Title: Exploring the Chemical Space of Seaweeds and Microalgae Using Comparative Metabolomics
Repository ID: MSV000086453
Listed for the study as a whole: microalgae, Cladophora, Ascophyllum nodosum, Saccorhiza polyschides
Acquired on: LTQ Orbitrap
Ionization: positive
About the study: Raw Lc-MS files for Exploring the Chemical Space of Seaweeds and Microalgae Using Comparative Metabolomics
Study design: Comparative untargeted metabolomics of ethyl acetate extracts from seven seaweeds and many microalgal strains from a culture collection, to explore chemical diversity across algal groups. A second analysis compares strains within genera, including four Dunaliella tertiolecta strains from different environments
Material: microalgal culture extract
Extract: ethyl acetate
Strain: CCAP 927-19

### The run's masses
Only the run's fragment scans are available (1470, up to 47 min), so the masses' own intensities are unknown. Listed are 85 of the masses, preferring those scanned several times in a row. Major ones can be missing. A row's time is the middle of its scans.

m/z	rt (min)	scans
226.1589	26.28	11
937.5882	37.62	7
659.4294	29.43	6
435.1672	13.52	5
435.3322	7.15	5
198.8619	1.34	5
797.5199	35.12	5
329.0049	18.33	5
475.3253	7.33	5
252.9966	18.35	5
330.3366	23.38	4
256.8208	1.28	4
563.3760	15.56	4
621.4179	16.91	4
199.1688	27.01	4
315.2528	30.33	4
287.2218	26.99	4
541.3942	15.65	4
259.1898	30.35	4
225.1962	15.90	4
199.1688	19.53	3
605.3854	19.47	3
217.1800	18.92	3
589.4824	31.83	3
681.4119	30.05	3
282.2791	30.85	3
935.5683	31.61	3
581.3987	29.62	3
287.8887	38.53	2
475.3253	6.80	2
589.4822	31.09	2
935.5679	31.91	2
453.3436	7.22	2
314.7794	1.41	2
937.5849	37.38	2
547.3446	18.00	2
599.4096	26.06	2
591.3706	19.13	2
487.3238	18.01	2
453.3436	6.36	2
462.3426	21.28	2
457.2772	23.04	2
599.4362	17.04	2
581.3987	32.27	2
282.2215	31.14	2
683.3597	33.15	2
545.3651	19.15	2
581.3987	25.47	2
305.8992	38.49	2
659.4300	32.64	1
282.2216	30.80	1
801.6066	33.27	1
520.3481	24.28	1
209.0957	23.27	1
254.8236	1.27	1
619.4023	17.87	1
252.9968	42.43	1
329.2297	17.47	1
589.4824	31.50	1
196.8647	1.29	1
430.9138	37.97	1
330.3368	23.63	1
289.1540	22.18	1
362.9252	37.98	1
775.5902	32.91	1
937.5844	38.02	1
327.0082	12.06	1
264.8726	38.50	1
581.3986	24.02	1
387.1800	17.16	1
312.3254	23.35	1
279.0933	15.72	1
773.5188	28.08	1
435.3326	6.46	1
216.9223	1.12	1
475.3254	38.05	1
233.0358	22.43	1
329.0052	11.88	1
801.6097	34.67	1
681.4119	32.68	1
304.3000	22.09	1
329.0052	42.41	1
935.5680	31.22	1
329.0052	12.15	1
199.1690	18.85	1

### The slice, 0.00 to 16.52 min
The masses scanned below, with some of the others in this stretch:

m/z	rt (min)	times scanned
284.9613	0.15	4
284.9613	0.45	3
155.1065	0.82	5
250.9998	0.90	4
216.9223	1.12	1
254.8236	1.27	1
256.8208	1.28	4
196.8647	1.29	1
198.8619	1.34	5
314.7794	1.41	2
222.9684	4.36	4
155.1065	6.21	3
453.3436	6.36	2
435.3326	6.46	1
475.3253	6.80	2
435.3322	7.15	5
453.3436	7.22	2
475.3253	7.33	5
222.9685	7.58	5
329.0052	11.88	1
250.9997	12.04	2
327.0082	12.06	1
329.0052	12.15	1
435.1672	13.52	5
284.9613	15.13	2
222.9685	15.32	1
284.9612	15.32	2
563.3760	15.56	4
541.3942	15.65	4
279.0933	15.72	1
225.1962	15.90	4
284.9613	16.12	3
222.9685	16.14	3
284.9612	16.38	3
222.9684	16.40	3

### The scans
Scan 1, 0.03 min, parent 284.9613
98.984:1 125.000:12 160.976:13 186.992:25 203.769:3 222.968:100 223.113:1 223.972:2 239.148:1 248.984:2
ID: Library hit: Tris(2-chloroethyl) phosphate; C6H12Cl3O4P; [M+H]+; O=P(OCCCl)(OCCCl)OCCCl.
Assigned peaks: 248.984 C6H12Cl2O4P+ loss of HCl

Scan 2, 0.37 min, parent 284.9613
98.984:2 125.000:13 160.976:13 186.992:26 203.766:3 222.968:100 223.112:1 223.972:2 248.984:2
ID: Putatively Tris(2-chloroethyl) phosphate (C6H12Cl3O4P, [M+H]+): O=P(OCCCl)(OCCCl)OCCCl A positional isomer or stereoisomer could give the same spectrum.
Assigned peaks: 248.984 C6H12Cl2O4P+ loss of HCl

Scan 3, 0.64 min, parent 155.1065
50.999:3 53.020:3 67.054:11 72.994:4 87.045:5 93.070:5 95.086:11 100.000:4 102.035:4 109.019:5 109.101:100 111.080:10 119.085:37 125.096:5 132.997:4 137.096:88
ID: The ion is C9H15O2+. (p = 1.00).
Assigned peaks: 67.054 C5H7+ loss of C4H8O2 | 87.045 C4H7O2+ loss of C5H8 | 93.070 C7H9+ loss of C2H6O2 | 95.086 C7H11+ loss of C2H4O2 | 109.101 C8H13+ loss of CH2O2 | 111.080 C7H11O+ loss of C2H4O | 119.085 C9H11+ loss of 2 H2O | 125.096 C8H13O+ loss of CH2O | 137.096 C9H13O+ loss of H2O

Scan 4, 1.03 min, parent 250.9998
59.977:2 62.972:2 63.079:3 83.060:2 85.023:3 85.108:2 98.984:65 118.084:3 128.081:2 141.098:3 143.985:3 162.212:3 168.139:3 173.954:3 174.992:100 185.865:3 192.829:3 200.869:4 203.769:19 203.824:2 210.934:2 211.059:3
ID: The ion is C6H14Cl2O4P+. Possibly formed in the source. (p = 0.95)

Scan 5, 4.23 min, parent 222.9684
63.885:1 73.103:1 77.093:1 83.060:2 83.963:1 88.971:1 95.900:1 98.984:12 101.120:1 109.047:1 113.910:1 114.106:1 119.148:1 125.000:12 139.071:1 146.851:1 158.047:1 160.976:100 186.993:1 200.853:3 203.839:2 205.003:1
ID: The ion is C4H10Cl2O4P+. Possibly formed in the source. (p = 0.95)

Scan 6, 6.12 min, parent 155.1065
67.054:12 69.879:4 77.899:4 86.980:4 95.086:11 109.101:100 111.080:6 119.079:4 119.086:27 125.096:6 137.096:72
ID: The ion is C9H15O2+. (p = 1.00).
Assigned peaks: 67.054 C5H7+ loss of C4H8O2 | 95.086 C7H11+ loss of C2H4O2 | 109.101 C8H13+ loss of CH2O2 | 111.080 C7H11O+ loss of C2H4O | 119.086 C9H11+ loss of 2 H2O | 125.096 C8H13O+ loss of CH2O | 137.096 C9H13O+ loss of H2O

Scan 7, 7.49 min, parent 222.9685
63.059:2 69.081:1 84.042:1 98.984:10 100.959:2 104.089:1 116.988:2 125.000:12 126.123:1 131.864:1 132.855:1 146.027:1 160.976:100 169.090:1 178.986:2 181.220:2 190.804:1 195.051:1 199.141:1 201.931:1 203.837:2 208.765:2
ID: The ion is C4H10Cl2O4P+. Possibly formed in the source. (p = 0.95)

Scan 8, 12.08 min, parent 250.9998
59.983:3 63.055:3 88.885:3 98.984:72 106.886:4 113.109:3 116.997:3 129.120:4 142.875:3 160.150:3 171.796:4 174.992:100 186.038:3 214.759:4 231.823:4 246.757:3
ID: The ion is C6H14Cl2O4P+. Possibly formed in the source. (p = 0.97)

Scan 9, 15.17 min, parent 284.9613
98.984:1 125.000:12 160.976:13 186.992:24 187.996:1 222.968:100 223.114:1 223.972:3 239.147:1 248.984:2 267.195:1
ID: [M+H]+ of Tris(2-chloroethyl) phosphate (C6H12Cl3O4P); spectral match. O=P(OCCCl)(OCCCl)OCCCl Isomers are not excluded.
Assigned peaks: 248.984 C6H12Cl2O4P+ loss of HCl

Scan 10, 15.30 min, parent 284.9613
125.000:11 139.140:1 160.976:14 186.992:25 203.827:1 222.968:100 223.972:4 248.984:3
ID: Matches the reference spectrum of Tris(2-chloroethyl) phosphate. Formula C6H12Cl3O4P, ion [M+H]+, structure O=P(OCCCl)(OCCCl)OCCCl. No standard was run, so an isomer is possible.
Assigned peaks: 248.984 C6H12Cl2O4P+ loss of HCl

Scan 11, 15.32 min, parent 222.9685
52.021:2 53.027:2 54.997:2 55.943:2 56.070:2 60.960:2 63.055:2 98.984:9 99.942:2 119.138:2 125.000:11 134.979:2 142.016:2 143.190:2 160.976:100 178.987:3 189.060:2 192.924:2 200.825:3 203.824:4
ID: The ion is C4H10Cl2O4P+. Possibly formed in the source. (p = 0.95)

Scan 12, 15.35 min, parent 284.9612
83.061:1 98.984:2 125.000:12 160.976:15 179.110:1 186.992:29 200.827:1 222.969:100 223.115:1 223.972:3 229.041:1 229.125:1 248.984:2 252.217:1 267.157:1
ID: [M+H]+, C6H12Cl3O4P, C(Cl)COP(=O)(OCCCl)OCCCl, Tris(2-chloroethyl) phosphate [level 2].
Assigned peaks: 248.984 C6H12Cl2O4P+ loss of HCl

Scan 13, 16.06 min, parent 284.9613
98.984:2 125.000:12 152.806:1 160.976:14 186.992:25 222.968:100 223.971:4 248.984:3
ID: Tris(2-chloroethyl) phosphate, C6H12Cl3O4P, [M+H]+, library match (level 2). SMILES ClCCOP(=O)(OCCCl)OCCCl.
Assigned peaks: 248.984 C6H12Cl2O4P+ loss of HCl

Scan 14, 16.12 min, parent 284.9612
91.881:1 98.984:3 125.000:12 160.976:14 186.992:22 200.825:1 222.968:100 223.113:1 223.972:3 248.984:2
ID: C6H12Cl3O4P, seen as [M+H]+. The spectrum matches Tris(2-chloroethyl) phosphate, C(CCl)OP(=O)(OCCCl)OCCCl (MSI level 2).
Assigned peaks: 248.984 C6H12Cl2O4P+ loss of HCl

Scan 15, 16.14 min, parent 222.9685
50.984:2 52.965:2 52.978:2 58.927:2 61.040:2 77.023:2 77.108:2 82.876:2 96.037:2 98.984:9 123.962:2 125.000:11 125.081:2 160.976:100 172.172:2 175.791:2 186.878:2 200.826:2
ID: The ion is C4H10Cl2O4P+. Possibly formed in the source. (p = 0.95)

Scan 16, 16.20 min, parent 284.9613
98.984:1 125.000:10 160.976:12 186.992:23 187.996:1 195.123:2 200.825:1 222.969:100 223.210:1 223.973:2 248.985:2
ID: [M+H]+, C6H12Cl3O4P, O(CCCl)P(=O)(OCCCl)OCCCl, Tris(2-chloroethyl) phosphate [level 2] Stereochemistry is not determined.
Assigned peaks: 248.985 C6H12Cl2O4P+ loss of HCl

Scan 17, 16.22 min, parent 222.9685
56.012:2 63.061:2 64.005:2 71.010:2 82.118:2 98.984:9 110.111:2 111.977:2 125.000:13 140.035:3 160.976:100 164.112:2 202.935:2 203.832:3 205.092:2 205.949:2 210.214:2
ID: The ion is C4H10Cl2O4P+. Possibly formed in the source. (p = 0.95)

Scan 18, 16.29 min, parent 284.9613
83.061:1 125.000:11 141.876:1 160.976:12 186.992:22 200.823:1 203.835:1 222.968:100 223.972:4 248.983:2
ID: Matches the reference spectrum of Tris(2-chloroethyl) phosphate. Formula C6H12Cl3O4P, ion [M+H]+, structure O=P(OCCCl)(OCCCl)OCCCl. Stereochemistry is not determined.

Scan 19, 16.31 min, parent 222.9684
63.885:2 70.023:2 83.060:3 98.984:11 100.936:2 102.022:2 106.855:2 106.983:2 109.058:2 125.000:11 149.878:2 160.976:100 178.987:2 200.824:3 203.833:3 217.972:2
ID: The ion is C4H10Cl2O4P+. Possibly formed in the source. (p = 0.95)

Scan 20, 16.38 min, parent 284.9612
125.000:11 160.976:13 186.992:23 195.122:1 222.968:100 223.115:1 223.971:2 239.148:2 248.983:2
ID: [M+H]+ of Tris(2-chloroethyl) phosphate (C6H12Cl3O4P); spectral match. O=P(OCCCl)(OCCCl)OCCCl

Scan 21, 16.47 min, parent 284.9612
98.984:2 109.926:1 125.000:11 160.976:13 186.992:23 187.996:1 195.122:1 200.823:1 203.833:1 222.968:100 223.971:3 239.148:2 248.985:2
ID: Level 2: Tris(2-chloroethyl) phosphate | C6H12Cl3O4P | [M+H]+ | O=P(OCCCl)(OCCCl)OCCCl.
Assigned peaks: 248.985 C6H12Cl2O4P+ loss of HCl

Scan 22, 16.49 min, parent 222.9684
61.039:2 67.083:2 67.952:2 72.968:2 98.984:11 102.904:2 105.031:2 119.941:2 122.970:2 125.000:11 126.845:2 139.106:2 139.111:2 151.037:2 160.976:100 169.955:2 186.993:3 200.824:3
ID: The ion is C4H10Cl2O4P+. Possibly formed in the source. (p = 0.95)

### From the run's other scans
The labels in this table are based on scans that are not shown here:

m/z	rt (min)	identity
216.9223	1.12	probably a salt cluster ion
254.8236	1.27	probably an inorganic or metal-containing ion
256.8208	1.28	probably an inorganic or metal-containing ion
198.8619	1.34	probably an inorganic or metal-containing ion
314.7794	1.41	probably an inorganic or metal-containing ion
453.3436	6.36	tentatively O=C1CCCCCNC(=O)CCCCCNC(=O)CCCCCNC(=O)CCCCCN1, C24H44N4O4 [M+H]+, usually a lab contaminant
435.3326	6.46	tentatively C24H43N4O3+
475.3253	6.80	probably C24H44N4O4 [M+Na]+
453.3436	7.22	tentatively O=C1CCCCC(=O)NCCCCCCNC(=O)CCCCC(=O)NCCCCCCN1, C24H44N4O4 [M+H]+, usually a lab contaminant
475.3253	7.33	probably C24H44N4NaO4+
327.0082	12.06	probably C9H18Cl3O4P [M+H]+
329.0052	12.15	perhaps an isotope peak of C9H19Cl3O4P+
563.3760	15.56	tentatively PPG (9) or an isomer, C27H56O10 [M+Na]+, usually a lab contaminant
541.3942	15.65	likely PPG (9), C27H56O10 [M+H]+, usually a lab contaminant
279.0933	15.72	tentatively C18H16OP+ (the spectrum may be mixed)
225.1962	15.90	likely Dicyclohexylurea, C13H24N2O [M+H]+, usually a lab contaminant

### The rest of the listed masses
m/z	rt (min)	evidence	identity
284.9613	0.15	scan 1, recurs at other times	putatively Tris(2-chloroethyl) phosphate, C6H12Cl3O4P [M+H]+, usually a lab contaminant (perhaps background, or a peak's tail)
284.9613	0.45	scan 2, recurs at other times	putatively Tris(2-chloroethyl) phosphate, C6H12Cl3O4P [M+H]+, usually a lab contaminant (perhaps background, or a peak's tail)
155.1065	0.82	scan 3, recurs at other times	C9H15O2+ (perhaps background, or a peak's tail)
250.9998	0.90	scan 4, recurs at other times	probably C6H14Cl2O4P+ (perhaps background, or a peak's tail)
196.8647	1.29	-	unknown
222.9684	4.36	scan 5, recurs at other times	probably C4H10Cl2O4P+ (perhaps background, or a peak's tail)
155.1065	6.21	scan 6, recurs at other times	C9H15O2+ (perhaps background, or a peak's tail)
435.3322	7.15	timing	probably [M+H-H2O]+ of the molecule that gives 453.3436 (tentatively O=C1CCCCC(=O)NCCCCCCNC(=O)CCCCC(=O)NCCCCCCN1), usually a lab contaminant
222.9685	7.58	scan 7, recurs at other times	probably C4H10Cl2O4P+ (perhaps background, or a peak's tail)
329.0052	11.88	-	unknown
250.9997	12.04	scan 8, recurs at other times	probably C6H14Cl2O4P+ (perhaps background, or a peak's tail)
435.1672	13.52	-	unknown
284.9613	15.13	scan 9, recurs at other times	putatively Tris(2-chloroethyl) phosphate, C6H12Cl3O4P [M+H]+, usually a lab contaminant (perhaps background, or a peak's tail)
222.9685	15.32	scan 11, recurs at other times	probably C4H10Cl2O4P+ (perhaps background, or a peak's tail)
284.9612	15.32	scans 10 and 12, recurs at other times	putatively Tris(2-chloroethyl) phosphate, C6H12Cl3O4P [M+H]+, usually a lab contaminant (perhaps background, or a peak's tail)
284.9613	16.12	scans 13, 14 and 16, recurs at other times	putatively Tris(2-chloroethyl) phosphate, C6H12Cl3O4P [M+H]+, usually a lab contaminant (perhaps background, or a peak's tail)
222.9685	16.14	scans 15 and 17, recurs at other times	probably C4H10Cl2O4P+ (perhaps background, or a peak's tail)
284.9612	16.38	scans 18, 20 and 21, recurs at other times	putatively Tris(2-chloroethyl) phosphate, C6H12Cl3O4P [M+H]+, usually a lab contaminant (perhaps background, or a peak's tail)
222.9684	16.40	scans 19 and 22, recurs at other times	probably C4H10Cl2O4P+ (perhaps background, or a peak's tail)

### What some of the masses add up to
- At 7.22 min, 2 masses probably come from one molecule, tentatively O=C1CCCCC(=O)NCCCCCCNC(=O)CCCCC(=O)NCCCCCCN1 (C24H44N4O4), usually a lab contaminant: 453.3436 [M+H]+ and 435.3322 [M+H-H2O]+.